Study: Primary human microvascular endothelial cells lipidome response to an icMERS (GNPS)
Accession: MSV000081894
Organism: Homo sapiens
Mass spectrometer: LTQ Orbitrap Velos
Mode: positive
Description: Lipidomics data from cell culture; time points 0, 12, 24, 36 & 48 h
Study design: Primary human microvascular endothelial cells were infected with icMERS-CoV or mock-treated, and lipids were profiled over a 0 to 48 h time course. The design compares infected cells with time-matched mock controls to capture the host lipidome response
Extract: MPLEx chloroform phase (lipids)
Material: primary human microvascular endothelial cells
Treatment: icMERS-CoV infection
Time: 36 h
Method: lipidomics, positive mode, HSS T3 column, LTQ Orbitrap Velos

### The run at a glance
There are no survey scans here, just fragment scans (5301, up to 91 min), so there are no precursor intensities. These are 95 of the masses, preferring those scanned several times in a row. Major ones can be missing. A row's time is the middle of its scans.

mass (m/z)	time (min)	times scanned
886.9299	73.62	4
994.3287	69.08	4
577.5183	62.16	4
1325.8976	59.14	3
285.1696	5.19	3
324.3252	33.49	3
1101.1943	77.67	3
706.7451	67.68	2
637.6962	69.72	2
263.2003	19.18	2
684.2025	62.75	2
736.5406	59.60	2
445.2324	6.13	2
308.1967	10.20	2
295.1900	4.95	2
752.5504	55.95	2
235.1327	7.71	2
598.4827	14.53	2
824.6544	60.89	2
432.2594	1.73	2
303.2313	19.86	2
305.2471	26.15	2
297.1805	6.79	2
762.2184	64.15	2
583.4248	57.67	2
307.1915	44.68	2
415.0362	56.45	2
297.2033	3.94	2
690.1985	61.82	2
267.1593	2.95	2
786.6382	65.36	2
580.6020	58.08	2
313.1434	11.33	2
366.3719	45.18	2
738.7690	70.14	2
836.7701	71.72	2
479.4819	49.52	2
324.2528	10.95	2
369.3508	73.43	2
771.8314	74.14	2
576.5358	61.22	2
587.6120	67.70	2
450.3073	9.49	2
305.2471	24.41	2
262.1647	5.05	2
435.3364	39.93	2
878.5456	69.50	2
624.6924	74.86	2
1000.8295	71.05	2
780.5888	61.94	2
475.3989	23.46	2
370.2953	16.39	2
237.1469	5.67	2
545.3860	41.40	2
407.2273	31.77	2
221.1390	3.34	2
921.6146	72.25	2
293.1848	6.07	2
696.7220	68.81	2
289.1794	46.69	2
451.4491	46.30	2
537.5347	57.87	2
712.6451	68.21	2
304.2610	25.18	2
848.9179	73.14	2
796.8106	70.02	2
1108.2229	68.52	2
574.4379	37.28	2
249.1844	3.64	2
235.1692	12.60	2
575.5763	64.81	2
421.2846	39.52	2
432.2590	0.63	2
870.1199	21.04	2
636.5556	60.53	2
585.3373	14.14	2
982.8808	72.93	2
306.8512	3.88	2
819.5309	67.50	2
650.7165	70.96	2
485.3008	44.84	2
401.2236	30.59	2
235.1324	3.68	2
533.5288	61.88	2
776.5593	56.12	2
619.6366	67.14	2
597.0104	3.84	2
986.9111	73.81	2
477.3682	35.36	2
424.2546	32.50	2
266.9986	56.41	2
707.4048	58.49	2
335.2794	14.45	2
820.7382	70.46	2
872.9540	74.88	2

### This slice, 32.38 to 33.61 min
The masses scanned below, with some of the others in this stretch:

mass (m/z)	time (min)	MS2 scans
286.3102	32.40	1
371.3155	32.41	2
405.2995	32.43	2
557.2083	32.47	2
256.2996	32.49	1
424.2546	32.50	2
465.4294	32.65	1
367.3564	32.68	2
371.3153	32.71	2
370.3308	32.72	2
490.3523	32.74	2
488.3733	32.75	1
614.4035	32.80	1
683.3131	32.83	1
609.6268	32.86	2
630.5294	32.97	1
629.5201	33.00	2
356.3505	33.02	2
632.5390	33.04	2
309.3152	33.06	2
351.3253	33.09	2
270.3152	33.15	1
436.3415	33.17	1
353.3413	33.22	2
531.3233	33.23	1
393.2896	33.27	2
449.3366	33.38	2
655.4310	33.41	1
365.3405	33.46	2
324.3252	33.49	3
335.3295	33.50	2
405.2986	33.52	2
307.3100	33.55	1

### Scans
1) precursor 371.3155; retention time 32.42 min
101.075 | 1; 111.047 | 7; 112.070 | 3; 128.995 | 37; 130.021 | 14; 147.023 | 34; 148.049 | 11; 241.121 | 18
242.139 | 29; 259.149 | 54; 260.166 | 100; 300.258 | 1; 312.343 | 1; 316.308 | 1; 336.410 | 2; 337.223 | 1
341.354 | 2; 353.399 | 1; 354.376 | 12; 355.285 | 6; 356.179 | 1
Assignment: Composition C22H43O4+; not identified further. A better scan would help confirm this. Much of the strong signal is not assigned to this ion.

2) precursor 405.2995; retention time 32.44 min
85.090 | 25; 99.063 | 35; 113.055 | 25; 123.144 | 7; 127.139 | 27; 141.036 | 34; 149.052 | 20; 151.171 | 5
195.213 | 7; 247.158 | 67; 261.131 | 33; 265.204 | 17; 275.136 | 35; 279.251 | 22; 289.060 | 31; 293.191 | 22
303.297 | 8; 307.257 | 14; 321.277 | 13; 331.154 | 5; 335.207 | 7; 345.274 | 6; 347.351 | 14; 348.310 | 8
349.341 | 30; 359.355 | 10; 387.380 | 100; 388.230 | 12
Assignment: Composition C25H41O4+; not identified further. A better scan would help confirm this. Much of the strong signal is not assigned to this ion.

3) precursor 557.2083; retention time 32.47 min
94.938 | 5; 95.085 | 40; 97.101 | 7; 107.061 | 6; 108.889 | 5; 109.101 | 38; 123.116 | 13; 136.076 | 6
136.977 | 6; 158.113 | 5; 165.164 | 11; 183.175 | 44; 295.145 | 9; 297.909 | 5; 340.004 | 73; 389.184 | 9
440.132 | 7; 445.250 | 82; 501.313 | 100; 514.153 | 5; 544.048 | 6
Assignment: Low-mass fragments fit 165.164 C12H21+, 136.076 C8H10NO+, 123.116 C9H15+, 109.101 C8H13+, 107.061 C6H7N2+, 97.101 C7H13+, 95.085 C7H11+. No confident formula. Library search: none.

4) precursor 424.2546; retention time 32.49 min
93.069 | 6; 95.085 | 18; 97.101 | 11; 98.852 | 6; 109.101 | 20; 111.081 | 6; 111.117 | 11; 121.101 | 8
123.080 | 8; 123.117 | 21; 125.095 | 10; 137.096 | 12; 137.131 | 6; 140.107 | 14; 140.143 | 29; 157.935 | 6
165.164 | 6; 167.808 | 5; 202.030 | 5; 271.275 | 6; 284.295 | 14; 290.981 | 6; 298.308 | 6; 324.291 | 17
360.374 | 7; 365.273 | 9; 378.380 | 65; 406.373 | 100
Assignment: Low-mass fragments fit 165.164 C12H21+, 140.143 C9H18N+, 140.107 C8H14NO+, 137.096 C9H13O+, 123.117 C9H15+, 123.080 C8H11O+, 121.101 C9H13+, 111.117 C8H15+, 111.081 C7H11O+, 109.101 C8H13+, 97.101 C7H13+, 95.085 C7H11+. No confident formula. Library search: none.

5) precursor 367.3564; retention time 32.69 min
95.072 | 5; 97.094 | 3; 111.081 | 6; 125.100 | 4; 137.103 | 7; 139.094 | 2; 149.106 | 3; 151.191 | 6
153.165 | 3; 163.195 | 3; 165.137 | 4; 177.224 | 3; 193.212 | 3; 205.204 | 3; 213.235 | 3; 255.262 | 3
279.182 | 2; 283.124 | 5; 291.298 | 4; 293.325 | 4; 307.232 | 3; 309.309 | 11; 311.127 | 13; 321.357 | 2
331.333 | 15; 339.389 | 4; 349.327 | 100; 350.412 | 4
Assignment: Tentative composition C24H47O2+. Much of the strong signal is not assigned to this ion.

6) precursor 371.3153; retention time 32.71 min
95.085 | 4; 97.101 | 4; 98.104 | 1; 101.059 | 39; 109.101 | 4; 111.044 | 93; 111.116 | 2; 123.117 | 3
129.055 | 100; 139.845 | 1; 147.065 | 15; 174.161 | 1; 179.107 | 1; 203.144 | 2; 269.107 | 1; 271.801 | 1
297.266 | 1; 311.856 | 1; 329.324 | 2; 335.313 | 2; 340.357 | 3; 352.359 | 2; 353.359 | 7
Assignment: [M+H]+ of C22H42O4; best candidate, uncertain: Di(2-ethylhexyl) adipate, CCCCC(CC)COC(=O)CCCCC(=O)OCC(CC)CCCC.
Chance of each structure for C22H42O4 [M+H]+:
- Di(2-ethylhexyl) adipate, CCCCC(CC)COC(=O)CCCCC(=O)OCC(CC)CCCC: 65%
- Dioctyl adipate, CCCCCCCCOC(=O)CCCCC(=O)OCCCCCCCC: 11%
- something else: 24%
Annotated peaks:
- 147.065: C6H11O4+
- 129.055: C6H9O3+
- 111.044: C6H7O2+
- 109.101: C8H13+
- 101.059: C5H9O2+
- 97.101: C7H13+

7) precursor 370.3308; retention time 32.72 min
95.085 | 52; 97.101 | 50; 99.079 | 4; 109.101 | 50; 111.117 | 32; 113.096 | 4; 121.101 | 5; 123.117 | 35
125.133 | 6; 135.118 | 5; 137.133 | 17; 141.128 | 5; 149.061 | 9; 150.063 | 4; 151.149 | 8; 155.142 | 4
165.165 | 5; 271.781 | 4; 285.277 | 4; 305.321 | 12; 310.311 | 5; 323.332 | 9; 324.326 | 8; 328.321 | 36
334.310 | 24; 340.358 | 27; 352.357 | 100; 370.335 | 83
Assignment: Neutral losses: 2 H2O to 334.310, C2H2O to 328.321. Low-mass fragments fit 151.149 C11H19+, 137.133 C10H17+, 125.133 C9H17+, 123.117 C9H15+, 121.101 C9H13+, 111.117 C8H15+, 109.101 C8H13+, 97.101 C7H13+, 95.085 C7H11+. No confident formula. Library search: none.

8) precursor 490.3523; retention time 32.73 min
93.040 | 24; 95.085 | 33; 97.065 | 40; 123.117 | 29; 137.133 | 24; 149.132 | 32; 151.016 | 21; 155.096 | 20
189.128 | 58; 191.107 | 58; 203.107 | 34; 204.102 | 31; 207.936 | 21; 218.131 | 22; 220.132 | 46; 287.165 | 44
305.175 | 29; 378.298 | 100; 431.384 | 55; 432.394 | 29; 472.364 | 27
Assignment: Tentative composition C29H48NO5+.
Annotated peaks:
- 305.175: C18H25O4+
- 287.165: C18H23O3+
- 218.131: C14H18O2+•
- 204.102: C12H14NO2+
- 203.107: C13H15O2+
- 191.107: C12H15O2+
- 189.128: C13H17O+
- 149.132: C11H17+
- 137.133: C10H17+
- 123.117: C9H15+
- 97.065: C6H9O+
- 95.085: C7H11+

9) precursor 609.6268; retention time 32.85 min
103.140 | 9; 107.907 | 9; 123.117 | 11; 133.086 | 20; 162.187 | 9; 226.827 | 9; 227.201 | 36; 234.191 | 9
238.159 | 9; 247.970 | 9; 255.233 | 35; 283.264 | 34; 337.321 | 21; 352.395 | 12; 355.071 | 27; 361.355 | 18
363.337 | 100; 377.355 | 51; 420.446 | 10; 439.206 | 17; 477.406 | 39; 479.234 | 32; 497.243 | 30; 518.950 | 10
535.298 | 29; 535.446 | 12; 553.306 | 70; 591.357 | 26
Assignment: Low-mass fragments fit 133.086 C6H13O3+, 123.117 C9H15+. Often a marker: 133.086 (polyethylene glycol unit); isomers are possible. No confident formula. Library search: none.

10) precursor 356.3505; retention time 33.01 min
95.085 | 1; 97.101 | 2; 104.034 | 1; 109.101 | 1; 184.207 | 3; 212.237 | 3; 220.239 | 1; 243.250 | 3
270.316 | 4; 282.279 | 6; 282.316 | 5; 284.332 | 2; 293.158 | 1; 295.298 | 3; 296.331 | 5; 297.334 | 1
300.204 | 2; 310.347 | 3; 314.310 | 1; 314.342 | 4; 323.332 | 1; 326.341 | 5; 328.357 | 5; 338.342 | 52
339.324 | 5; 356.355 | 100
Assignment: Neutral losses: NH3 to 339.324, CO to 328.357, CH2O to 326.341, C2H4O2 to 296.331. Tentative formulas, best first: C22H46NO2+ 0.88. Top candidate: [M+H]+ of C22H45NO2. Under C22H46NO2+: fragment formulas: 338.342 C22H44NO+, 328.357 C21H46NO+, 326.341 C21H44NO+, 314.342 C20H44NO+, 310.347 C21H44N+, 296.331 C20H42N+, 284.332 C19H42N+, 282.316 C19H40N+, 282.279 C18H36NO+, 270.316 C18H40N+, 212.237 C14H30N+, 184.207 C12H26N+. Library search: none.

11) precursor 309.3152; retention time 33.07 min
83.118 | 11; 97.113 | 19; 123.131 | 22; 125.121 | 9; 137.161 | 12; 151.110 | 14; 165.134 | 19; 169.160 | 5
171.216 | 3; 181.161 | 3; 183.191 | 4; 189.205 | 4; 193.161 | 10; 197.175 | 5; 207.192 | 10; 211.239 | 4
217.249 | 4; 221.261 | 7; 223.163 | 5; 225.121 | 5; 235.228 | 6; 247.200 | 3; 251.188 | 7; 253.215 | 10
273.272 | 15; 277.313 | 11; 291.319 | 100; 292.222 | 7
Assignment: Composition C21H41O+; not identified further. A better scan would help confirm this. Much of the strong signal is not assigned to this ion.

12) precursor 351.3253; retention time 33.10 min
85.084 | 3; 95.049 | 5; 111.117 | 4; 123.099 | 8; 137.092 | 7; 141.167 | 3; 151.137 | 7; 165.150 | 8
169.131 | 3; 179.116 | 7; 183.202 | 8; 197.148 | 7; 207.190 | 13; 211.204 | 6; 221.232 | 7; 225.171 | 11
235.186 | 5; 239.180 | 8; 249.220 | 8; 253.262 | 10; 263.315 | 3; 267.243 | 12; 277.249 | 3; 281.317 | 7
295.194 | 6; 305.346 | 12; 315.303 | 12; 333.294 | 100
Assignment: Composition C23H43O2+; not identified further. A better scan would help confirm this. Much of the strong signal is not assigned to this ion.

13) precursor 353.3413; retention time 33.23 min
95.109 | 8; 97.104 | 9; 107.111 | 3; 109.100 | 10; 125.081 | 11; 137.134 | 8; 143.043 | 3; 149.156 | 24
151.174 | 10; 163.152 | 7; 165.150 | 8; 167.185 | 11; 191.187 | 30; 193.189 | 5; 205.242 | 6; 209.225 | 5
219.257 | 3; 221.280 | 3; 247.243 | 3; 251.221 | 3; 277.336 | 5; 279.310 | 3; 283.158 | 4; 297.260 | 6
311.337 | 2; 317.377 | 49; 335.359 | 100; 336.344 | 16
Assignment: Composition C23H45O2+; not identified further. A better scan would help confirm this. Much of the strong signal is not assigned to this ion.

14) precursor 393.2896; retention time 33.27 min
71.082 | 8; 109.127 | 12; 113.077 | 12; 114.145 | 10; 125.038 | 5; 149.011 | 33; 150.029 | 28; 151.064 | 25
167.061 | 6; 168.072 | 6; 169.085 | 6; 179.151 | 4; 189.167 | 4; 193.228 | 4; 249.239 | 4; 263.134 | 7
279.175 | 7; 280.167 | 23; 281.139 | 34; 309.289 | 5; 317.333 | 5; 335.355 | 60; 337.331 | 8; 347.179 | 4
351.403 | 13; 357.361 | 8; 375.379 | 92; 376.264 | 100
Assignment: Tentative composition C26H37N2O+. Much of the strong signal is not assigned to this ion.

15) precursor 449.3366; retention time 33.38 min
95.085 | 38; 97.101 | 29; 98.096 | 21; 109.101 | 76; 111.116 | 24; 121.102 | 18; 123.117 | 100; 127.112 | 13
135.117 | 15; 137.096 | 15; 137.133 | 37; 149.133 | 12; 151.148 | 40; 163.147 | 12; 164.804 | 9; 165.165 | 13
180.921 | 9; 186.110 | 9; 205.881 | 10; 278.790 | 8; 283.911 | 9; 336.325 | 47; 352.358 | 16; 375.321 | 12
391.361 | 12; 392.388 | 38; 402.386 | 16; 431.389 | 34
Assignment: Low-mass fragments fit 151.148 C11H19+, 137.133 C10H17+, 135.117 C10H15+, 127.112 C8H15O+, 123.117 C9H15+, 121.102 C9H13+, 111.116 C8H15+, 109.101 C8H13+, 98.096 C6H12N+, 97.101 C7H13+, 95.085 C7H11+. Tentative formulas, best first: C26H45N2O4+ 0.46. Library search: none.

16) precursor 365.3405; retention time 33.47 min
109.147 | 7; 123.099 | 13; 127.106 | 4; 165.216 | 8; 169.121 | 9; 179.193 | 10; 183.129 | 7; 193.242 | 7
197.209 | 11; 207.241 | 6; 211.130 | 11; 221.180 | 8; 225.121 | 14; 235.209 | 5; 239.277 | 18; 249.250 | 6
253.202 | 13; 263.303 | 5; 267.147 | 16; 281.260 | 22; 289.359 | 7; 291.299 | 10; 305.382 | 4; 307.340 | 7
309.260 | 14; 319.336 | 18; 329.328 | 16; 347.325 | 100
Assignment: Tentative composition C24H45O2+. Much of the strong signal is not assigned to this ion.

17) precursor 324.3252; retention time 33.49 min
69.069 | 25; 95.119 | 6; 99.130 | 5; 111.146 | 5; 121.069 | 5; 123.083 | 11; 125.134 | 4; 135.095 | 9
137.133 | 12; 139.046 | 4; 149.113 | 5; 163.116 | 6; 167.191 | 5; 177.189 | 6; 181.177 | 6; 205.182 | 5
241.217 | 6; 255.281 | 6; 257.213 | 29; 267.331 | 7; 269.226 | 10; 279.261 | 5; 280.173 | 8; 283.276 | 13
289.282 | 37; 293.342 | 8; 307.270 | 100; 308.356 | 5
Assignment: Tentative composition C21H42NO+. A better scan would help confirm this. Much of the strong signal is not assigned to this ion.

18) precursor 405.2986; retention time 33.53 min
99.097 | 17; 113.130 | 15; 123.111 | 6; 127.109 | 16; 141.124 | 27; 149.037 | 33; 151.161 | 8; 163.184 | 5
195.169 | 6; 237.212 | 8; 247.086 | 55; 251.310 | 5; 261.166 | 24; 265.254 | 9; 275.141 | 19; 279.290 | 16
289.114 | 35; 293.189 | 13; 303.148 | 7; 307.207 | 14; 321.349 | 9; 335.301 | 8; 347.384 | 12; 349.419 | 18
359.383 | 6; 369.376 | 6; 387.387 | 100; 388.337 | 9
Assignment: Composition C25H41O4+; not identified further. A better scan would help confirm this. Much of the strong signal is not assigned to this ion.

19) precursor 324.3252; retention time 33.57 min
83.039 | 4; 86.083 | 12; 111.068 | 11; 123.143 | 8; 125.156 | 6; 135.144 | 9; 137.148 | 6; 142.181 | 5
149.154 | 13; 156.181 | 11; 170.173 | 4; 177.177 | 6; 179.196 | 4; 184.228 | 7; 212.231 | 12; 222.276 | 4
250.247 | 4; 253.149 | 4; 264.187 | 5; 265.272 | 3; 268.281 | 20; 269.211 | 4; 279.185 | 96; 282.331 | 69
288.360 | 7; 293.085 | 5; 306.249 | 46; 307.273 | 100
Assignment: Tentative composition C21H42NO+. A better scan would help confirm this. Much of the strong signal is not assigned to this ion.

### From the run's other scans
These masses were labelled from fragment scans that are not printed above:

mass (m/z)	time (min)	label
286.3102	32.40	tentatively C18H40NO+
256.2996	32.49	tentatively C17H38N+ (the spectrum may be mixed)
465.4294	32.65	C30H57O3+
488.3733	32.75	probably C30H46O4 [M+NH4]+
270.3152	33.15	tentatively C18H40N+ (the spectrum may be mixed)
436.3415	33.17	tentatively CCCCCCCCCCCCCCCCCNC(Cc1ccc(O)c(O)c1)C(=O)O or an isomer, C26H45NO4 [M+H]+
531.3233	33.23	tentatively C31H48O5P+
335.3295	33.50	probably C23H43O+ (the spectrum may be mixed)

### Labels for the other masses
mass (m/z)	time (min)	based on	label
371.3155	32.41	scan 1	probably C22H43O4+ (the spectrum may be mixed)
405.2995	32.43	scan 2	probably C25H41O4+ (the spectrum may be mixed)
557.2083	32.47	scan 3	unassigned
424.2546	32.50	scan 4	unassigned
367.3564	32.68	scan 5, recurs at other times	tentatively C24H47O2+ (the spectrum may be mixed) (perhaps background, or a peak's tail)
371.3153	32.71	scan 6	tentatively Di(2-ethylhexyl) adipate, C22H42O4 [M+H]+, usually a lab contaminant
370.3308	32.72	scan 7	unassigned
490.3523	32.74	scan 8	tentatively C29H48NO5+
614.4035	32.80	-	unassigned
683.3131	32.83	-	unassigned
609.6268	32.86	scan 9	unassigned
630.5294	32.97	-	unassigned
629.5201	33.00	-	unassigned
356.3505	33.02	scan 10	unassigned
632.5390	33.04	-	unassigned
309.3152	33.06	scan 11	probably C21H41O+ (the spectrum may be mixed)
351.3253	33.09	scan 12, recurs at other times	probably C23H43O2+ (the spectrum may be mixed) (perhaps background, or a peak's tail)
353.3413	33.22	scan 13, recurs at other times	probably C23H45O2+ (the spectrum may be mixed) (perhaps background, or a peak's tail)
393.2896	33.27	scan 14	tentatively C26H37N2O+ (the spectrum may be mixed)
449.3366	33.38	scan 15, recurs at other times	unassigned (perhaps background, or a peak's tail)
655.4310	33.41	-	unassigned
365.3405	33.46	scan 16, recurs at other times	tentatively C24H45O2+ (the spectrum may be mixed) (perhaps background, or a peak's tail)
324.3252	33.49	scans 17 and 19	tentatively C21H42NO+ (the spectrum may be mixed)
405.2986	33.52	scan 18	probably C25H41O4+ (the spectrum may be mixed)
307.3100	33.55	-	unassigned